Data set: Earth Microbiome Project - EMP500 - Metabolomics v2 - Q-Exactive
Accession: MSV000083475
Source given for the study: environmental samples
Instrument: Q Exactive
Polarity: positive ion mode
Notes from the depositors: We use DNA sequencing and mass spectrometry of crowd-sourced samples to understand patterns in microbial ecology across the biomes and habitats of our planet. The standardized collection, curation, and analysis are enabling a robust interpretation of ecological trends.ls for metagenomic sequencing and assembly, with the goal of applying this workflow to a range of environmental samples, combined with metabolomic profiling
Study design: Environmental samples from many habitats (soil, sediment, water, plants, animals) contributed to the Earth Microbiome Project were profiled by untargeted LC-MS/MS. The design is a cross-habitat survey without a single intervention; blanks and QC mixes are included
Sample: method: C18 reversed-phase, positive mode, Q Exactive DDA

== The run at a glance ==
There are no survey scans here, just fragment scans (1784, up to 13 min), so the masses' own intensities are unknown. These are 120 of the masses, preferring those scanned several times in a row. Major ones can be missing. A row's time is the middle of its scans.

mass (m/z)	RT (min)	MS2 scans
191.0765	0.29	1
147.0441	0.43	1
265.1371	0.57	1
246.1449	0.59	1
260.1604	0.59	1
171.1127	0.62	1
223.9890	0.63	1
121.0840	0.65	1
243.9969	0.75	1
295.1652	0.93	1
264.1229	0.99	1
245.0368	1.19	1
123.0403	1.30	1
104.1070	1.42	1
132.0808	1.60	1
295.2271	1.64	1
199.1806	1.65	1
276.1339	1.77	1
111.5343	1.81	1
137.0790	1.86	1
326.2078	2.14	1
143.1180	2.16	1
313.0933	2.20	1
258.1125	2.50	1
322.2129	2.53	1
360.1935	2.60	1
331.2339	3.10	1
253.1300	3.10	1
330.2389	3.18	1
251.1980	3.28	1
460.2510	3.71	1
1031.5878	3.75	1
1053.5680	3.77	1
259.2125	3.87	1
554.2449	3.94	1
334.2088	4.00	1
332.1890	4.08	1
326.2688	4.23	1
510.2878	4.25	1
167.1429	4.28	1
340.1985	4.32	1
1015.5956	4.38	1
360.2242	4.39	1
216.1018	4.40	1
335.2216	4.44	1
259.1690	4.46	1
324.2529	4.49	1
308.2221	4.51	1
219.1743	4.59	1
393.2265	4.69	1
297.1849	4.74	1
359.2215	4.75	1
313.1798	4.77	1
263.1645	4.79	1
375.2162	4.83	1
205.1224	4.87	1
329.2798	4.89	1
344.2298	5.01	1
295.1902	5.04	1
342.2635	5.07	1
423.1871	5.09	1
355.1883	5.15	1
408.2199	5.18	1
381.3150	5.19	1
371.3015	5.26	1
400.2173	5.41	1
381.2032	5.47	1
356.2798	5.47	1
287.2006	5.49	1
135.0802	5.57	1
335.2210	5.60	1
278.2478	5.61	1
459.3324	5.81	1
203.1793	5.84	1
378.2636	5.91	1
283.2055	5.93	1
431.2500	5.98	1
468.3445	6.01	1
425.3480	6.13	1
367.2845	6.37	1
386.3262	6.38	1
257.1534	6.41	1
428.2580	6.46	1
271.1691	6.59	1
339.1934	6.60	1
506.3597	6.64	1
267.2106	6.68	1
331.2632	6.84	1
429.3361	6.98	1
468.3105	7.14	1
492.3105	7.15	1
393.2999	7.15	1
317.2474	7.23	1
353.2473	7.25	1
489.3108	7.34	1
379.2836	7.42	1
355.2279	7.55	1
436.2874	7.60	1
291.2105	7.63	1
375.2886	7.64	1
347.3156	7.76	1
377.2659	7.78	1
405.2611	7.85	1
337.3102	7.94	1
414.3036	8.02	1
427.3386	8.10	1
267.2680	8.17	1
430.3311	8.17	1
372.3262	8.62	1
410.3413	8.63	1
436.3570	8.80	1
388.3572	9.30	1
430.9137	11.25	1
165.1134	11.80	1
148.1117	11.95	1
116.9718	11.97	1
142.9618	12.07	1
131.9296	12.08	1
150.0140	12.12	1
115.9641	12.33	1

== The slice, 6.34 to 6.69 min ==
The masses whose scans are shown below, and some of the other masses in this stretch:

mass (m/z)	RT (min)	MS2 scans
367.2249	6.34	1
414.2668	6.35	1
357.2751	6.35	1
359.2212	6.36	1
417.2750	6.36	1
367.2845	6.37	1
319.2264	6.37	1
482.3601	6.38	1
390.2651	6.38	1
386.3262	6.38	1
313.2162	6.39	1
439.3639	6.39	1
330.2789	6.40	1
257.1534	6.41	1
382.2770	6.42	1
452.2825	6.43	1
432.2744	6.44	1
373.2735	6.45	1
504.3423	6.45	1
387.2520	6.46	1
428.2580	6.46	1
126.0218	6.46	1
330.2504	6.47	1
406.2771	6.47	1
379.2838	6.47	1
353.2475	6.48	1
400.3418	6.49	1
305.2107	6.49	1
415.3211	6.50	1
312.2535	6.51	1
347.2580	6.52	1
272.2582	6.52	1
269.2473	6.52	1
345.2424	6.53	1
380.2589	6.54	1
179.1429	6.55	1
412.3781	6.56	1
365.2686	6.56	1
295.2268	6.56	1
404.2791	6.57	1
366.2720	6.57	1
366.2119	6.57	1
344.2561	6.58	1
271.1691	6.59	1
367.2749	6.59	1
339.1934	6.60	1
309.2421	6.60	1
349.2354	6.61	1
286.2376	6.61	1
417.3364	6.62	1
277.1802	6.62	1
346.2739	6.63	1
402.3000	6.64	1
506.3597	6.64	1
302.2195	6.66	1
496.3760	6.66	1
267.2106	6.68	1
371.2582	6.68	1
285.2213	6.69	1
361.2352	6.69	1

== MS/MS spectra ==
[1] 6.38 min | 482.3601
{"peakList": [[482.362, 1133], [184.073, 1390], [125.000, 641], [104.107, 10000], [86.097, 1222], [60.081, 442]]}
Lipid LPC O-16:0 (C24H52NO6P, [M+H]+), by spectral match.

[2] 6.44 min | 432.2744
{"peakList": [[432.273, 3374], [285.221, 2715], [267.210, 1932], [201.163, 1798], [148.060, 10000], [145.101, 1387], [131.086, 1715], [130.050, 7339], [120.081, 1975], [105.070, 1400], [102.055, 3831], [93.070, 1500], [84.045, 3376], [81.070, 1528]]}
Probably FA 20:5 amide of glutamic acid, C25H37NO5, as [M+H]+. Estimated probability 0.71.

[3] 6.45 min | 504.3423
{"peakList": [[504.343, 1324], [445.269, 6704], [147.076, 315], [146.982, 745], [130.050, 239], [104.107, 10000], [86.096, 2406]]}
Comes out with scan 1, and together they fit one molecule, C24H52NO6P, as [M+H]+ there and [M+Na]+ here. Losses from the precursor: C3H9N to 445.269. A weak lead: LPC O-16:0, C24H52NO6P, [M+Na]+. Estimated probability 0.64.

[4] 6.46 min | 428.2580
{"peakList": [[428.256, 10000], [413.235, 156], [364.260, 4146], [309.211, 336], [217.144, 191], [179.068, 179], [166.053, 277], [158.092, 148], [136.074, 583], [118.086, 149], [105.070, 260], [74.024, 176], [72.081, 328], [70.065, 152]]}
Fragments with one fitting formula: 105.070 C8H9+, 72.081 C4H10N+. Candidate ion formulas, none certain: C21H38N3O4S+ 0.18.

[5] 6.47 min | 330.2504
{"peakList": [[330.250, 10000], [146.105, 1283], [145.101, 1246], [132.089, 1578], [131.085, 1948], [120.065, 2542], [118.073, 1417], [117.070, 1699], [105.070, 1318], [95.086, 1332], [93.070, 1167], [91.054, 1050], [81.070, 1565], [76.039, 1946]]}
Composition C22H33O2+; not identified further. Estimated probability 0.98. Class: Fatty Acyls. The selected precursor is its M+1 isotope peak.

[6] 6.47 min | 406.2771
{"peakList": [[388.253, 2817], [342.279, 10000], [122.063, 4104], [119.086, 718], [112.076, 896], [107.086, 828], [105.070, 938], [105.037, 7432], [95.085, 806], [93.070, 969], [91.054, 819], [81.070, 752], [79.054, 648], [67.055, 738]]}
Ion formula probably C24H40NO2S+. Estimated probability 0.66.

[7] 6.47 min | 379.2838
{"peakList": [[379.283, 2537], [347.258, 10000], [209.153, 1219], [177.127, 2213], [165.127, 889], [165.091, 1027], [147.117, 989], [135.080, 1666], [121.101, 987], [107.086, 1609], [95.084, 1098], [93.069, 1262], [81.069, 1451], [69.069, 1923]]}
Losses from the precursor: CH4O to 347.258. Ion C23H39O4+, likely [M+H]+ of C23H38O4; structure open. Estimated probability 0.84.

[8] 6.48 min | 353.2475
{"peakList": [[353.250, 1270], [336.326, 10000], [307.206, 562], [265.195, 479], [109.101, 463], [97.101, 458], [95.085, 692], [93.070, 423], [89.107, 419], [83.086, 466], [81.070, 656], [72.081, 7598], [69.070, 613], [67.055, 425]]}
Composition C24H33O2+; not identified further. A better scan would help confirm this. Some main peaks are unassigned, so the spectrum may be mixed.

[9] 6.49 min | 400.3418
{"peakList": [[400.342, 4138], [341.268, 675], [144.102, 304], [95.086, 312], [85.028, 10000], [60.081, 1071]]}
Composition C23H46NO4+; not identified further. Estimated probability 1.00.

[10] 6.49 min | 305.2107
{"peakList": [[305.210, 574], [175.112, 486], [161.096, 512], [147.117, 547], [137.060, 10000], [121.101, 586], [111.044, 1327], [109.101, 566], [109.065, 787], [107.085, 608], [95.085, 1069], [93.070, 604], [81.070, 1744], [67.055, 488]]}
Composition C19H29O3+; not identified further. Estimated probability 0.98.

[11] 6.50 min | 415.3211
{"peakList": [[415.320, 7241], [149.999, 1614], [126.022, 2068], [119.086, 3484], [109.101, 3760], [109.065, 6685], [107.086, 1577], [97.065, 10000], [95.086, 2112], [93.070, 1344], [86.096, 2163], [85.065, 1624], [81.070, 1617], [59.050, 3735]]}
Fragments with one fitting formula: 119.086 C9H11+, 109.101 C8H13+, 109.065 C7H9O+, 97.065 C6H9O+, 59.050 C3H7O+.

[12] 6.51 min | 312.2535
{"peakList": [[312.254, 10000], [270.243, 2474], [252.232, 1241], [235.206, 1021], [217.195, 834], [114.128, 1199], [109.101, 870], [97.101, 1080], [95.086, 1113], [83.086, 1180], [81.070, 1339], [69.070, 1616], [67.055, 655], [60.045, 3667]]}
Composition C18H34NO3+; not identified further. Estimated probability 0.99.

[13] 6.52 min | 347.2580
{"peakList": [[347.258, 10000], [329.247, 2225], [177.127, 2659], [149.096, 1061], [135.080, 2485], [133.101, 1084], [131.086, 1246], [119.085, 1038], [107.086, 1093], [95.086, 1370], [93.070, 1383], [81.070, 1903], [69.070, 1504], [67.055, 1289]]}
Composition C22H35O3+; not identified further. Estimated probability 1.00.

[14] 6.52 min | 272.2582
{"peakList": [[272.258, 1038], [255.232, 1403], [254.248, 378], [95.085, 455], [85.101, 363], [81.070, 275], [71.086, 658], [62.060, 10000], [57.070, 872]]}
[M+H]+ of Myristoyl Ethanolamide (C16H33NO2); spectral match. C(CCCCCCCCCCC)CC(=O)NCCO The spectrum does not place double bonds or branches.

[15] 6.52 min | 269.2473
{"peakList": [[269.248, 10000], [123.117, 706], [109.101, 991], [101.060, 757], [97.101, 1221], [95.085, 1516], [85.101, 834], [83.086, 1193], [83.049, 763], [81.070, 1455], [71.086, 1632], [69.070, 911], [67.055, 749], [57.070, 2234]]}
Composition C17H33O2+; not identified further. Estimated probability 1.00.

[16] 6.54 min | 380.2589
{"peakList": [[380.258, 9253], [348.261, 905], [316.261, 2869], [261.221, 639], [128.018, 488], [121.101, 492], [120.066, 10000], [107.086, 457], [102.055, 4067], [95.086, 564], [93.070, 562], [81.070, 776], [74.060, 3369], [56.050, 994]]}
Fragments with one fitting formula: 120.066 C4H10NO3+, 102.055 C4H8NO2+, 81.070 C6H9+, 74.060 C3H8NO+, 56.050 C3H6N+.

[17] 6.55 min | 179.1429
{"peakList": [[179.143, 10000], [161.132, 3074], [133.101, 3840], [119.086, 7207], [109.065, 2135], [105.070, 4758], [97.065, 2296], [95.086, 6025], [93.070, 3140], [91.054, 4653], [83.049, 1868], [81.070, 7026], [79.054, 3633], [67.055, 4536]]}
Composition C12H19O+; not identified further. Estimated probability 1.00.

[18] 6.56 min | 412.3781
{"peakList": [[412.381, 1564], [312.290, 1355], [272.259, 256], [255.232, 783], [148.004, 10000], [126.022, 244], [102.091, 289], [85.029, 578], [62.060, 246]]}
Composition C25H50NO3+; not identified further. A better scan would help confirm this.

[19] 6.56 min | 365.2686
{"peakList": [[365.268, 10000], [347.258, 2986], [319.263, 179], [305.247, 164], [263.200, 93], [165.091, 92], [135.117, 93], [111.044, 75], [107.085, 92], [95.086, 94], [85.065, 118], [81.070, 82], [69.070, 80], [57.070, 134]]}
Ion C22H37O4+, likely [M+H]+ of C22H36O4; structure open. Estimated probability 0.96.

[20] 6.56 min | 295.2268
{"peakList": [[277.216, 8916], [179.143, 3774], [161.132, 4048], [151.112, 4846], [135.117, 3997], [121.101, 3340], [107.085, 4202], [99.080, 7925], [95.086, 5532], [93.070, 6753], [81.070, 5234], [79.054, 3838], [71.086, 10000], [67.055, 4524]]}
Losses from the precursor: H2O to 277.216. A weak lead: FA 18:3;O, C18H30O3, [M+H]+. Estimated probability 0.54.

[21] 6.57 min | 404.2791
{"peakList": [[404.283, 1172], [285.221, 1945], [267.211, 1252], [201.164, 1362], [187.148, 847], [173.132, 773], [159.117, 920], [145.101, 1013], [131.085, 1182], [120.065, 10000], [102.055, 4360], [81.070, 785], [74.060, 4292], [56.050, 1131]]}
Tentative: FA 20:5 amide of threonine (C24H37NO4, [M+H]+).

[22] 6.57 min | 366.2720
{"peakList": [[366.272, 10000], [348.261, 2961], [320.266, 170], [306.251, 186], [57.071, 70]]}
Losses from the precursor: H2O to 348.261. Ion formula probably C22H37O4+. The selected precursor is its M+1 isotope peak.

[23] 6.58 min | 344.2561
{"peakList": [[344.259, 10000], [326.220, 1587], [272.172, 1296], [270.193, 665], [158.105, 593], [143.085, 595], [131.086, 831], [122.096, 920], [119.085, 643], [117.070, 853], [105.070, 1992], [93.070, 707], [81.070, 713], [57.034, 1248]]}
Fragments with one fitting formula: 131.086 C10H11+, 122.096 C8H12N+, 117.070 C9H9+, 105.070 C8H9+, 57.034 C3H5O+.

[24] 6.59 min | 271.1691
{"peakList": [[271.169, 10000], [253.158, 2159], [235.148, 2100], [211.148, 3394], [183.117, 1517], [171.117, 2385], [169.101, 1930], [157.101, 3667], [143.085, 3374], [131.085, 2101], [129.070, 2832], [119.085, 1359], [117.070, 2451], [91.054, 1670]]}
Composition C18H23O2+; not identified further. Estimated probability 1.00.

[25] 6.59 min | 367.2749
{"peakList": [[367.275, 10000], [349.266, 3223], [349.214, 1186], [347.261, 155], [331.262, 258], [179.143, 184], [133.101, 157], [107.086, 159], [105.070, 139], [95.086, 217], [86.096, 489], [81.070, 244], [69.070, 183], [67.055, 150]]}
Fragments with one fitting formula: 95.086 C7H11+, 86.096 C5H12N+, 81.070 C6H9+, 69.070 C5H9+. Possible markers: 86.096 (leucine or isoleucine immonium).

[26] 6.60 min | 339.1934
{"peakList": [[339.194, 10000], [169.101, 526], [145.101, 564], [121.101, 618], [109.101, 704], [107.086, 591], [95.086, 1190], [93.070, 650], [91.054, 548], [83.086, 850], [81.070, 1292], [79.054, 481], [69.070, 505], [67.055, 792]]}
Ion C20H28NaO3+, likely [M+Na]+ of C20H28O3; structure open. Estimated probability 0.88.
Ranked candidates for C20H28O3 [M+Na]+:
0.10 Gibberellin A12 aldehyde, C=C1CC23CC1CCC2C1(C)CCCC(C)(C(=O)O)C1C3C=O
0.05 5,6-epoxyretinoate, CC(C=CC12OC1(C)CCCC2(C)C)=CC=CC(C)=CC(=O)O
0.03 CC(C)(O)c1ccc2c(c1)CCC1C(C)(C(=O)O)CCCC21C
0.82 not listed

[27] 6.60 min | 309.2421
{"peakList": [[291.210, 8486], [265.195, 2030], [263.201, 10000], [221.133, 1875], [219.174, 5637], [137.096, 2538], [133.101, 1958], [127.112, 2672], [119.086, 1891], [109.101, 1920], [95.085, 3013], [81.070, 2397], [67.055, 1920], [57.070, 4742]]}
Losses from the precursor: C2H6O to 263.201. Composition C19H33O3+; not identified further. A better scan would help confirm this. Estimated probability 0.96.

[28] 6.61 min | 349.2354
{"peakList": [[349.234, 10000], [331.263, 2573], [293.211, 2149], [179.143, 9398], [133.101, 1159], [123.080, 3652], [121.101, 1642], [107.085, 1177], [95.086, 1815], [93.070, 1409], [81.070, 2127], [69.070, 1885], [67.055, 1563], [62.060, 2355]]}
Ion formula probably C19H34NaO4+. Estimated probability 0.52.

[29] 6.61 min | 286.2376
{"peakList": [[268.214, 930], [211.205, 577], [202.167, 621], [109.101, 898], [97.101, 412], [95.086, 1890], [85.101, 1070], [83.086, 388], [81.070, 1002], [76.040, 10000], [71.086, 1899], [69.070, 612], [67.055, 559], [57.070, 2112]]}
Formula C16H31NO3, ion [M+H]+. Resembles Gly-C14:0 (CCCCCCCCCCCCCC(=O)NCC(=O)O) but not peak for peak; possibly an isomer. The spectrum does not place double bonds or branches.

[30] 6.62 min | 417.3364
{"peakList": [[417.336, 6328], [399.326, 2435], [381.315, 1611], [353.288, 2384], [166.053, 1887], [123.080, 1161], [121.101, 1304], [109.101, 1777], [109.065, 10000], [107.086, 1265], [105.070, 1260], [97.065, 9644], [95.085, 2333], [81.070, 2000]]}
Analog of testosterone 4-methylvalerate (CC(C)CCC(=O)OC1CCC2C3CCC4=CC(=O)CCC4(C)C3CCC12C); mass difference +30.0470, +C2H6. Likely C27H44O3, observed as [M+H]+. Treat the relationship as a lead only.

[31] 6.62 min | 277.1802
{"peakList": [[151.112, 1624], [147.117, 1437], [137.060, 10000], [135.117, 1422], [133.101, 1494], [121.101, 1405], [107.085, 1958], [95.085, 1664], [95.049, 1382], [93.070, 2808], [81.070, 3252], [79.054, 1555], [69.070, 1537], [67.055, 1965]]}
Composition C17H25O3+; not identified further. Estimated probability 1.00.

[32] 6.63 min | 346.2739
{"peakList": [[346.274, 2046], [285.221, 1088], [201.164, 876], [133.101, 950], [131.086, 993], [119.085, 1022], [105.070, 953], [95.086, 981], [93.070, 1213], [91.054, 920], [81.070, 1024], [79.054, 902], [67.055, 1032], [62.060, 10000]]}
Level 3: NAE 20:5 | C22H35NO2 | [M+H]+.

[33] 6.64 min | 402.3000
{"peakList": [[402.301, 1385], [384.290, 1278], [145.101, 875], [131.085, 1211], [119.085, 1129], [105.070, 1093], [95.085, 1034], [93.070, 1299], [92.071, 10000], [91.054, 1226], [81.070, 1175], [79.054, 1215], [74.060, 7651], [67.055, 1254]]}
Composition C25H40NO3+; not identified further. Estimated probability 1.00.

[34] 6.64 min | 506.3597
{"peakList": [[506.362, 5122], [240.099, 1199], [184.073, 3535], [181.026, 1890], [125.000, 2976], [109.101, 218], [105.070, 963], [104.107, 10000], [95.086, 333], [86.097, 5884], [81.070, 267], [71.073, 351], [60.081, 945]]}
Ion C26H53NO6P+, likely [M+H]+ of C26H52NO6P; structure open. Estimated probability 0.93. Class: Glycerophospholipids.

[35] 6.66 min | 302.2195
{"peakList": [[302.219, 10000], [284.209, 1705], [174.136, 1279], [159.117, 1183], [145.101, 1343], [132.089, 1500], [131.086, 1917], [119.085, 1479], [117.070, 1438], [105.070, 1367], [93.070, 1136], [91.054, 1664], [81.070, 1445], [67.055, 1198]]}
Losses from the precursor: H2O to 284.209. Composition C20H29O2+; not identified further. The selected precursor is its M+1 isotope peak. Estimated probability 0.95.

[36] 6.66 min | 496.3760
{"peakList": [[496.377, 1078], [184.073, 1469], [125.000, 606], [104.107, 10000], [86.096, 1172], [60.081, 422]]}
Probably LPC O-17:0, C25H54NO6P, as [M+H]+. Estimated probability 0.80.

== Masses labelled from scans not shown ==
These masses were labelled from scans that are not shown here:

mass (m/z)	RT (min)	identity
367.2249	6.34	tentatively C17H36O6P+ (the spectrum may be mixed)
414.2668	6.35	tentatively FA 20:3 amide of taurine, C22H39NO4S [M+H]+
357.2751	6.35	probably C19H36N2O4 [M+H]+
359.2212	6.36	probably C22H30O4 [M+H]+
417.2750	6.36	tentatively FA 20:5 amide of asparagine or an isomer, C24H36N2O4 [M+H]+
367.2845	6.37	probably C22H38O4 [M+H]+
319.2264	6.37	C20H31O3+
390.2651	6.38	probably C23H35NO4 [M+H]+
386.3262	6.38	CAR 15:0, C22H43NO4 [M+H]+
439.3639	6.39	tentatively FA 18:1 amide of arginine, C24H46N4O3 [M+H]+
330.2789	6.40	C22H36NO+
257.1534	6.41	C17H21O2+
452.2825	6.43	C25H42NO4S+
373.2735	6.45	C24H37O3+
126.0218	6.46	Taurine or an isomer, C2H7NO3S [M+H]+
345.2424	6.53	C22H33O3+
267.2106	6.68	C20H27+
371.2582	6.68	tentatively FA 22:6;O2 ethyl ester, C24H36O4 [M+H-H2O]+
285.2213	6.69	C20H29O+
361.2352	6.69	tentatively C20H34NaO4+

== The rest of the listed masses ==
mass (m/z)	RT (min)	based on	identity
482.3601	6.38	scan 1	putatively LPC O-16:0, C24H52NO6P [M+H]+
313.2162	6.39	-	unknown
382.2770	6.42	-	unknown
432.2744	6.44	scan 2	likely FA 20:5 amide of glutamic acid, C25H37NO5 [M+H]+
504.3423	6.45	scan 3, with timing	probably [M+Na]+ of the molecule that gives 482.3601 (putatively LPC O-16:0)
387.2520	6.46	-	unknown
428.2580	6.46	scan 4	unknown
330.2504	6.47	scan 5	perhaps an isotope peak of C22H33O2+
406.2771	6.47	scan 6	tentatively C24H40NO2S+
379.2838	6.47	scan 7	probably C23H38O4 [M+H]+
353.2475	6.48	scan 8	probably C24H33O2+ (the spectrum may be mixed)
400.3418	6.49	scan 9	C23H46NO4+
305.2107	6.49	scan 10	C19H29O3+
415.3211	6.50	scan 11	unknown
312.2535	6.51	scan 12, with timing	probably [M+NH4]+ of the molecule that gives 295.2268 (tentatively FA 18:3;O)
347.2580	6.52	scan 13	C22H35O3+
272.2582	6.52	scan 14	putatively Myristoyl Ethanolamide or an isomer, C16H33NO2 [M+H]+
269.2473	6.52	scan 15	C17H33O2+
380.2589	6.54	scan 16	unknown
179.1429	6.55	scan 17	C12H19O+
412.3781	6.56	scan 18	probably C25H50NO3+
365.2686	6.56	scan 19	probably C22H36O4 [M+H]+
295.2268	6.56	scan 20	tentatively FA 18:3;O, C18H30O3 [M+H]+
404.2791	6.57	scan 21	tentatively FA 20:5 amide of threonine or an isomer, C24H37NO4 [M+H]+
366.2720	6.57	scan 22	perhaps an isotope peak of C22H37O4+
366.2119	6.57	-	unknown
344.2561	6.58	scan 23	unknown
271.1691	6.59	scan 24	C18H23O2+
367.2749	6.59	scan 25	unknown
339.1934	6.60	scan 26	probably C20H28O3 [M+Na]+
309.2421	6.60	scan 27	probably C19H33O3+
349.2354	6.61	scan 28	tentatively C19H34NaO4+
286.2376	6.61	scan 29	tentatively Gly-C14:0 or an isomer, C16H31NO3 [M+H]+
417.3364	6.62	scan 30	probably C27H44O3 [M+H]+
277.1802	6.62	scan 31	C17H25O3+
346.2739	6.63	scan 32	NAE 20:5, C22H35NO2 [M+H]+
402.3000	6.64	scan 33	C25H40NO3+
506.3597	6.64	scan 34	probably C26H52NO6P [M+H]+
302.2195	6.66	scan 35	perhaps an isotope peak of C20H29O2+
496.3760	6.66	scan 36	likely LPC O-17:0, C25H54NO6P [M+H]+

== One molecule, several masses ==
- At 6.38 min, 2 masses probably come from one molecule, putatively LPC O-16:0 (C24H52NO6P): 482.3601 [M+H]+ and 504.3423 [M+Na]+.
- At 6.56 min, 2 masses probably come from one molecule, tentatively FA 18:3;O (C18H30O3): 295.2268 [M+H]+ and 312.2535 [M+NH4]+.